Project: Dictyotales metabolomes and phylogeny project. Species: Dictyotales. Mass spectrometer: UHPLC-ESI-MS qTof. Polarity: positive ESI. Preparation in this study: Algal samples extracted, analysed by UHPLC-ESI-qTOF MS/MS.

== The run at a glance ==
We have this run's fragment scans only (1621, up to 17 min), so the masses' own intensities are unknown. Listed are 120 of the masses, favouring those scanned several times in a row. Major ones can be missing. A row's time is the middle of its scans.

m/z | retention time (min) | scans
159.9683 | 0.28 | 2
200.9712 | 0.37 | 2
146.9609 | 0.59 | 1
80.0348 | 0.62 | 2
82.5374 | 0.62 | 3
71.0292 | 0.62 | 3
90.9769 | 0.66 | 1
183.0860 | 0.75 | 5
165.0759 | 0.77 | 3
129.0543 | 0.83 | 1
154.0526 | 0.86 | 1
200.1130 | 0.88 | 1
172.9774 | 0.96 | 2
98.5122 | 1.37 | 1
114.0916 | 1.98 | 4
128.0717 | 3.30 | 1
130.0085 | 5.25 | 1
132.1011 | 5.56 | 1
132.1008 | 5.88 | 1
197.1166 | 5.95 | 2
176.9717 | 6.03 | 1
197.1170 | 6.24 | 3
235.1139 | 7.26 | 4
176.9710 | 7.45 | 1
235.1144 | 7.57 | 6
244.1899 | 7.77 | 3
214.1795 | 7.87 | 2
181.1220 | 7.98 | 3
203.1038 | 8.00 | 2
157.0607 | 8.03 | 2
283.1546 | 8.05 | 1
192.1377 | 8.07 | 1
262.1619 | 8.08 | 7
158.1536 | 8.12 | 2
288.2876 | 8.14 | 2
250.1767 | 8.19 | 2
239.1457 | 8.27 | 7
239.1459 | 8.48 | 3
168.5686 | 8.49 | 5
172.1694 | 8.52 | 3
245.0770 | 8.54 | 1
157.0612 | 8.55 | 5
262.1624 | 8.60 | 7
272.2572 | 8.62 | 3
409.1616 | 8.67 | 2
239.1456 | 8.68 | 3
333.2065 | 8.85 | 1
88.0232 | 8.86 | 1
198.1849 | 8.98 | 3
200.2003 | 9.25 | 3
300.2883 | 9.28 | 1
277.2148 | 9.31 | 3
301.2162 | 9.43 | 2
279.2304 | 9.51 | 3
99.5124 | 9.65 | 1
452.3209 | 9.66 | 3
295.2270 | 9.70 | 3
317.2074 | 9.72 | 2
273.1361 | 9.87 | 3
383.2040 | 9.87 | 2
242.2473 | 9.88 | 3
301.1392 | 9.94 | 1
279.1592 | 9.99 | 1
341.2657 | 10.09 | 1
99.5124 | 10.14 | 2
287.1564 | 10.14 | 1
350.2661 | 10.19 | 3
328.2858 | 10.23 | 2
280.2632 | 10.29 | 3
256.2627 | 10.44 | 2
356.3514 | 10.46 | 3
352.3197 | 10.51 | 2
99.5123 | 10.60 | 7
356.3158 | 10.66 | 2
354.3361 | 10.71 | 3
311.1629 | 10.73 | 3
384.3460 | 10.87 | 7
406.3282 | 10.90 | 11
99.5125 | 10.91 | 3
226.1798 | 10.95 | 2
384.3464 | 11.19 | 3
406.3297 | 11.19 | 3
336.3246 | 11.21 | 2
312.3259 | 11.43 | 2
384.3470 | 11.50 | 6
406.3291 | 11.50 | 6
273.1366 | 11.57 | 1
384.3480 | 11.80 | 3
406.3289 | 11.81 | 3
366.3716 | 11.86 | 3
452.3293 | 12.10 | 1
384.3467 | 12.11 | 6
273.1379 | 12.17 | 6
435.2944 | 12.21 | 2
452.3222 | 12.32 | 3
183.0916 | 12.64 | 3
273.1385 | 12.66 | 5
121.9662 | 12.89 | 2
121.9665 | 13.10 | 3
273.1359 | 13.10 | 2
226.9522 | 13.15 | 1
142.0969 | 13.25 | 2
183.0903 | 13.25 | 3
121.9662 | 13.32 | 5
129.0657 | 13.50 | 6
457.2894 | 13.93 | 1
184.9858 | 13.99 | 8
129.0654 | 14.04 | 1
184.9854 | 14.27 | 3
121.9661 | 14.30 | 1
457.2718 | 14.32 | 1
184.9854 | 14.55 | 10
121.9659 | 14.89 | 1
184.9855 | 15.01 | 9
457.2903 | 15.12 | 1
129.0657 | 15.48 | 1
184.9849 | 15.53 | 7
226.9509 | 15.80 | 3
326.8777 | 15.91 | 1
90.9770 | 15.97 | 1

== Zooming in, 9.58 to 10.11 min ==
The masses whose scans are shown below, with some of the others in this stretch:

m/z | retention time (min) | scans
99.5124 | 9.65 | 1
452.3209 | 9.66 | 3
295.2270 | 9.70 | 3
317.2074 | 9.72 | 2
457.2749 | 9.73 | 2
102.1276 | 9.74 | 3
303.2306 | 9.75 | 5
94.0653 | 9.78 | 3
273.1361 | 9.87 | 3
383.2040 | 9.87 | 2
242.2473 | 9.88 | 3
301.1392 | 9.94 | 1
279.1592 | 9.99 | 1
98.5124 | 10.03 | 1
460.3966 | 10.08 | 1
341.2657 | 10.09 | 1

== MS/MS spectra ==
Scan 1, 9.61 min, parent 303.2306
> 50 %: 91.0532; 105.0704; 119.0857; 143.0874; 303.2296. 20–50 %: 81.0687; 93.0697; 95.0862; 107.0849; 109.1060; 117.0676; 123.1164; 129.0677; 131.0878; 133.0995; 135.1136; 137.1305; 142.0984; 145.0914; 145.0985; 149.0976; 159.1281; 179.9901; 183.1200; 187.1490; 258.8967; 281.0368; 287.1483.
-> Low-mass fragments fit 123.1164 C9H15+, 119.0857 C9H11+, 107.0849 C8H11+, 105.0704 C8H9+, 95.0862 C7H11+, 93.0697 C7H9+.

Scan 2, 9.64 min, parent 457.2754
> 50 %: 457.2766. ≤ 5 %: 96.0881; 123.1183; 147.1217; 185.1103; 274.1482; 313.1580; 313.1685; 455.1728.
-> Composition C22H42NaO8+; not identified further. Another ion of the same compound would help confirm this.

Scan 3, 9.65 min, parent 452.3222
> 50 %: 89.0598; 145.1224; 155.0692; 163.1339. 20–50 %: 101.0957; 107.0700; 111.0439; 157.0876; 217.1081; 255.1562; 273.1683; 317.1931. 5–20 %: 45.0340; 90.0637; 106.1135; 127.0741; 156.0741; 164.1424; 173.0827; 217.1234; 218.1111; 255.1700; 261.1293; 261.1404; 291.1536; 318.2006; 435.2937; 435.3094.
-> Composition C22H46NO8+; not identified further. A better scan would help confirm this. (p = 0.96).
Fragment ions:
  m/z 45.0340 C2H5O+
  m/z 89.0598 C4H9O2+
  m/z 101.0957 C6H13O+
  m/z 107.0700 C4H11O3+
  m/z 111.0439 C6H7O2+
  m/z 145.1224 C8H17O2+
  m/z 157.0876 C11H11N+•
  m/z 164.1424 C11H18N+
  m/z 173.0827 C11H11NO+•
  m/z 217.1081 C10H17O5+
  m/z 217.1234 C14H17O2+
  m/z 435.2937 C22H43O8+ (loss of NH3)

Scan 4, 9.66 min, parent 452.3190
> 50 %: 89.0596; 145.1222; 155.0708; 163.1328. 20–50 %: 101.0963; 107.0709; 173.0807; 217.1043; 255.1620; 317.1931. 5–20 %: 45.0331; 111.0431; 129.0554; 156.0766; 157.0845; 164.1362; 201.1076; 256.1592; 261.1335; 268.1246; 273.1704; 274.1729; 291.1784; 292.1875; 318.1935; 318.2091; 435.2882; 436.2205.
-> Likely Bis[2-(2-butoxyethoxy)ethyl] hexandioate, CCCCOCCOCCOC(=O)CCCCC(=O)OCCOCCOCCCC or a close isomer (C22H42O8, [M+NH4]+). (p = 0.89).
Fragment ions:
  m/z 45.0331 C2H5O+
  m/z 89.0596 C4H9O2+
  m/z 101.0963 C6H13O+
  m/z 107.0709 C4H11O3+
  m/z 111.0431 C6H7O2+
  m/z 129.0554 C6H9O3+
  m/z 145.1222 C8H17O2+
  m/z 155.0708 C8H11O3+
  m/z 163.1328 C8H19O3+
  m/z 173.0807 C8H13O4+
Structure candidates for C22H42O8 [M+NH4]+, most likely first:
  Bis[2-(2-butoxyethoxy)ethyl] hexandioate, CCCCOCCOCCOC(=O)CCCCC(=O)OCCOCCOCCCC, p=23%
  bis[2-(2-butoxyethoxy)ethyl] 2-propylpropanedioate, CCCCOCCOCCOC(=O)C(CCC)C(=O)OCCOCCOCCCC, p=4%
  bis[2-(2-butoxyethoxy)ethyl] 3-methylpentanedioate, CCCCOCCOCCOC(=O)CC(C)CC(=O)OCCOCCOCCCC, p=4%
  other, p=69%

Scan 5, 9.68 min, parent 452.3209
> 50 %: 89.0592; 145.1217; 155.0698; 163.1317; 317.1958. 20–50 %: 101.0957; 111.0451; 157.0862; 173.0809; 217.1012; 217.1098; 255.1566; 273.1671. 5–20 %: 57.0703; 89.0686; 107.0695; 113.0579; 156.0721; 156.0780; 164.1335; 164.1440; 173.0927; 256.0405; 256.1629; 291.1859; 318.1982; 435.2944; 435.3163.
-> Composition C22H46NO8+; not identified further. (p = 1.00).
Fragment ions:
  m/z 57.0703 C4H9+
  m/z 89.0592 C4H9O2+
  m/z 101.0957 C6H13O+
  m/z 107.0695 C4H11O3+
  m/z 145.1217 C8H17O2+
  m/z 155.0698 C8H11O3+
  m/z 157.0862 C8H13O3+
  m/z 164.1440 C11H18N+
  m/z 173.0809 C8H13O4+
  m/z 217.1098 C13H15NO2+•
  m/z 435.2944 C22H43O8+ (loss of NH3)

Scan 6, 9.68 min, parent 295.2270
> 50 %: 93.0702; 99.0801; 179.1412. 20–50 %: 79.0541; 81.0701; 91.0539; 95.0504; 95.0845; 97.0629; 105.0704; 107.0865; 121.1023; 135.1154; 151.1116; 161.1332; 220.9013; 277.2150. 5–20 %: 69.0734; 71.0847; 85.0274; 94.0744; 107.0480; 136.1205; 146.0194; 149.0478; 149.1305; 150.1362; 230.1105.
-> Composition C18H31O3+; not identified further. A better scan would help confirm this.

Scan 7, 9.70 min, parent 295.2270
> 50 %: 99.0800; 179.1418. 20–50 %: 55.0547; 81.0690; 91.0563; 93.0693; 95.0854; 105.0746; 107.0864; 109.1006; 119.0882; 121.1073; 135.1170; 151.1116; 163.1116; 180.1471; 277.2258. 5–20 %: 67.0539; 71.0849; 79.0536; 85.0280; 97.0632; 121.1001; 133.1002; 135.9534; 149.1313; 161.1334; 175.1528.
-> Best ion formula, uncertain: C18H31O3+.

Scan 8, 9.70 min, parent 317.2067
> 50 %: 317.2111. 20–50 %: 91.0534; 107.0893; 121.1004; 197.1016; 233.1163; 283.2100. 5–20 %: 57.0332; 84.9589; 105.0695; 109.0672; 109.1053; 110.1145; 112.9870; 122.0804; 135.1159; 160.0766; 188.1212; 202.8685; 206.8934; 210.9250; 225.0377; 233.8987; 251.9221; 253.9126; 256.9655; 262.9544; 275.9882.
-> Low-mass fragments fit 135.1159 C10H15+, 122.0804 C4H12NO3+, 121.1004 C9H13+, 105.0695 C8H9+, 91.0534 C7H7+, 57.0332 C3H5O+. Commonly read as 91.0534 (benzyl or tropylium), though other structures fit.

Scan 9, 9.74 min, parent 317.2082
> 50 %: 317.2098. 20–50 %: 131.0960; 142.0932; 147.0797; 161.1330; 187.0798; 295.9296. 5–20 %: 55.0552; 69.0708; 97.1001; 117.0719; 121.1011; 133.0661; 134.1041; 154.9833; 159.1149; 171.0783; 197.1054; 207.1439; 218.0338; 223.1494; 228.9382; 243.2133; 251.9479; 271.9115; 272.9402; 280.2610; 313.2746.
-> Composition C18H30NaO3+; not identified further. Another ion of the same compound would help confirm this.

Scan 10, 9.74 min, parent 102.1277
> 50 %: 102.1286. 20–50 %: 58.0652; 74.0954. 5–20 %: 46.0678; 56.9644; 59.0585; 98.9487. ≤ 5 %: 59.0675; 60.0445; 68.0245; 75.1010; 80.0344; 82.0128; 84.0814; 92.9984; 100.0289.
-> Composition C6H16N+; not identified further. A better scan would help confirm this.

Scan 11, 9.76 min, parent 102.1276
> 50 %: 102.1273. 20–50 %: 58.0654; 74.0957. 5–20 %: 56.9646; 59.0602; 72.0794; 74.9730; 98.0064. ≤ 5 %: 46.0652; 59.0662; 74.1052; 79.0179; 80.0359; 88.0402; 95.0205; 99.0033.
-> Tentatively Triethylamine, CCN(CC)CC (C6H15N, [M+H]+). (p = 0.61). Likely class: Organonitrogen compounds. A better scan would help confirm this.
Fragment ions:
  m/z 46.0652 C2H8N+ (loss of C4H8)
  m/z 58.0654 C3H8N+ (loss of C3H8)
  m/z 74.0957 C4H12N+ (loss of C2H4)
  m/z 102.1273 C6H16N+ precursor
Structure candidates for C6H15N [M+H]+, most likely first:
  Triethylamine, CCN(CC)CC, p=61%
  other, p=39%

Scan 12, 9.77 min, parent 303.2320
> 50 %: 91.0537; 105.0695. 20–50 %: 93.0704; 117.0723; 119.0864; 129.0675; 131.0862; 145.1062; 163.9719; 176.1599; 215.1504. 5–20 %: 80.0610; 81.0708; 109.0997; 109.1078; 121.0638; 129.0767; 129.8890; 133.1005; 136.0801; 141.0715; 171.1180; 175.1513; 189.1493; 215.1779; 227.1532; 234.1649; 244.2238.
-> Composition C20H31O2+; not identified further.

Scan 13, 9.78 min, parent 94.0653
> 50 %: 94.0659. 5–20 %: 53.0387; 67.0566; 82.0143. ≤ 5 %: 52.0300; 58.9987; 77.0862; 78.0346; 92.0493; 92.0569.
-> Best ion formula, uncertain: C6H8N+.

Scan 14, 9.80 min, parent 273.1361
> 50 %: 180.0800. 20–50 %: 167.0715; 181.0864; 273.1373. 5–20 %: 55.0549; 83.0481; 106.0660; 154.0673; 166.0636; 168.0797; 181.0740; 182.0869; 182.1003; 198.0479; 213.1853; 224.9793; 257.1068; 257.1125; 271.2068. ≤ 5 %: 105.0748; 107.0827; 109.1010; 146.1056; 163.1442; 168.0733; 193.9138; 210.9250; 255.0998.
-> Low-mass fragments fit 106.0660 C7H8N+, 55.0549 C4H7+.

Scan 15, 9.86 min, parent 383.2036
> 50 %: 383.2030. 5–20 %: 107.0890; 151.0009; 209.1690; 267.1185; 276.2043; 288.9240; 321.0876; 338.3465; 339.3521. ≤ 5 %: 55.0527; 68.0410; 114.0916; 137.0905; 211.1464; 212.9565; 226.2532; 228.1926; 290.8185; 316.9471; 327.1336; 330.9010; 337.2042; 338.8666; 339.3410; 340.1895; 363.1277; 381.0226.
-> Best ion formula, uncertain: C18H32NaO7+. This spectrum alone may not be enough to confirm it.

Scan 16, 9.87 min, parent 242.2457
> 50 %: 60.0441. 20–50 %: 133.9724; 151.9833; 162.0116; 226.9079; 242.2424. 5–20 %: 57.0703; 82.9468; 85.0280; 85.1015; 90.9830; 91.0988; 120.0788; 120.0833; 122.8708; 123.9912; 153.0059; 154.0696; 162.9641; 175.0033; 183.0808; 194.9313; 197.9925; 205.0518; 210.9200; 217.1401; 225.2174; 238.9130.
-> Low-mass fragments fit 60.0441 C2H6NO+.

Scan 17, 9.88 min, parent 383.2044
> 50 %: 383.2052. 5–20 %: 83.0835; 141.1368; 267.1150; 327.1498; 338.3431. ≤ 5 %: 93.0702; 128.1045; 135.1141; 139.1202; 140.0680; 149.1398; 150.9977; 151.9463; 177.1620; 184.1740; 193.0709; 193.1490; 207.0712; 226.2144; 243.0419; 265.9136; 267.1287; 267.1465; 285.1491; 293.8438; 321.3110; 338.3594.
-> Low-mass fragments fit 149.1398 C5H17N4O+, 93.0702 C7H9+.

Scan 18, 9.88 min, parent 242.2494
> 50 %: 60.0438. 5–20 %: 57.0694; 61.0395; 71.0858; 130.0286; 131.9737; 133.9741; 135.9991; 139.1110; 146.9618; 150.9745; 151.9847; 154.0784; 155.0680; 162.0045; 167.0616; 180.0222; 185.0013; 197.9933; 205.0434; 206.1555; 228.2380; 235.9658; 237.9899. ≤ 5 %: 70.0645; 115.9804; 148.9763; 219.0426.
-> Low-mass fragments fit 71.0858 C5H11+.

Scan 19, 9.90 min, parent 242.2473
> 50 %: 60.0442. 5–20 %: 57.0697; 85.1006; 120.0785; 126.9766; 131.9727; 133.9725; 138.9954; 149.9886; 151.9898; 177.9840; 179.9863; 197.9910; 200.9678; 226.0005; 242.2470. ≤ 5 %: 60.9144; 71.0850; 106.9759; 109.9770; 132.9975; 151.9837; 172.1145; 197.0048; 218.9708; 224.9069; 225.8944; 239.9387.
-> C15H32NO+; most likely C15H31NO as [M+H]+. No structure assigned. (p = 0.84).
Fragment ions:
  m/z 57.0697 C4H9+
  m/z 60.0442 C2H6NO+
  m/z 71.0850 C5H11+
  m/z 85.1006 C6H13+
  m/z 242.2470 C15H32NO+ precursor
Structure candidates for C15H31NO [M+H]+, most likely first:
  N-tridecylacetamide, CCCCCCCCCCCCCNC(C)=O, p=20%
  6-Acetamidotridecane, CCCCCCCC(CCCCC)NC(C)=O, p=3%
  other, p=77%

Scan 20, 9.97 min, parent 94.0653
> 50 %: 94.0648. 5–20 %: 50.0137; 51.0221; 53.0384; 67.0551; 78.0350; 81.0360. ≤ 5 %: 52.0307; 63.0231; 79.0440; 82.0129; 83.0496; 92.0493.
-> Composition C6H8N+; not identified further. A better scan would help confirm this.

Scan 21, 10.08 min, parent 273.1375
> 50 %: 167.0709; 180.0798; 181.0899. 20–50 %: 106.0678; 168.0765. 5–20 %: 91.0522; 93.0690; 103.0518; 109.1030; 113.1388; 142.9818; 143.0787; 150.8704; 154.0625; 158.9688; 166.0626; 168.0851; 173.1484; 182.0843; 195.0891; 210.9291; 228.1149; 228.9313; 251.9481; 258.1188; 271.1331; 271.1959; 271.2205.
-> Best ion formula, uncertain: C19H17N2+. Some main peaks are unassigned, so the spectrum may be mixed.

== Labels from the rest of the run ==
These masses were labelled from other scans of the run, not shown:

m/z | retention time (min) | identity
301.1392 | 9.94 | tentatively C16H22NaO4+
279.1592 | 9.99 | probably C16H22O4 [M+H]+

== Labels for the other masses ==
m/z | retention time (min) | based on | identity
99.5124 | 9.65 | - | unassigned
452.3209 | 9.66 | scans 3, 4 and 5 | likely Bis[2-(2-butoxyethoxy)ethyl] hexandioate or an isomer, C22H42O8 [M+NH4]+, usually a lab contaminant
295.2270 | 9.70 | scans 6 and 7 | probably C18H31O3+
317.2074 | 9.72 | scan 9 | probably C18H30NaO3+
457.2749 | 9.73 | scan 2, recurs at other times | probably C22H42NaO8+ (perhaps background, or a peak's tail)
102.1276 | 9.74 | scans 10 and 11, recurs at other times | tentatively Triethylamine, C6H15N [M+H]+, usually a lab contaminant (perhaps background, or a peak's tail)
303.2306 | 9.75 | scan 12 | probably C20H31O2+
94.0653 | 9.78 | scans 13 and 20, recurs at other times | tentatively C6H8N+ (perhaps background, or a peak's tail)
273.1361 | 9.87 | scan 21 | tentatively C19H17N2+ (the spectrum may be mixed)
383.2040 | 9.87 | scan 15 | tentatively C18H32NaO7+
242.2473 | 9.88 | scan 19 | probably C15H31NO [M+H]+
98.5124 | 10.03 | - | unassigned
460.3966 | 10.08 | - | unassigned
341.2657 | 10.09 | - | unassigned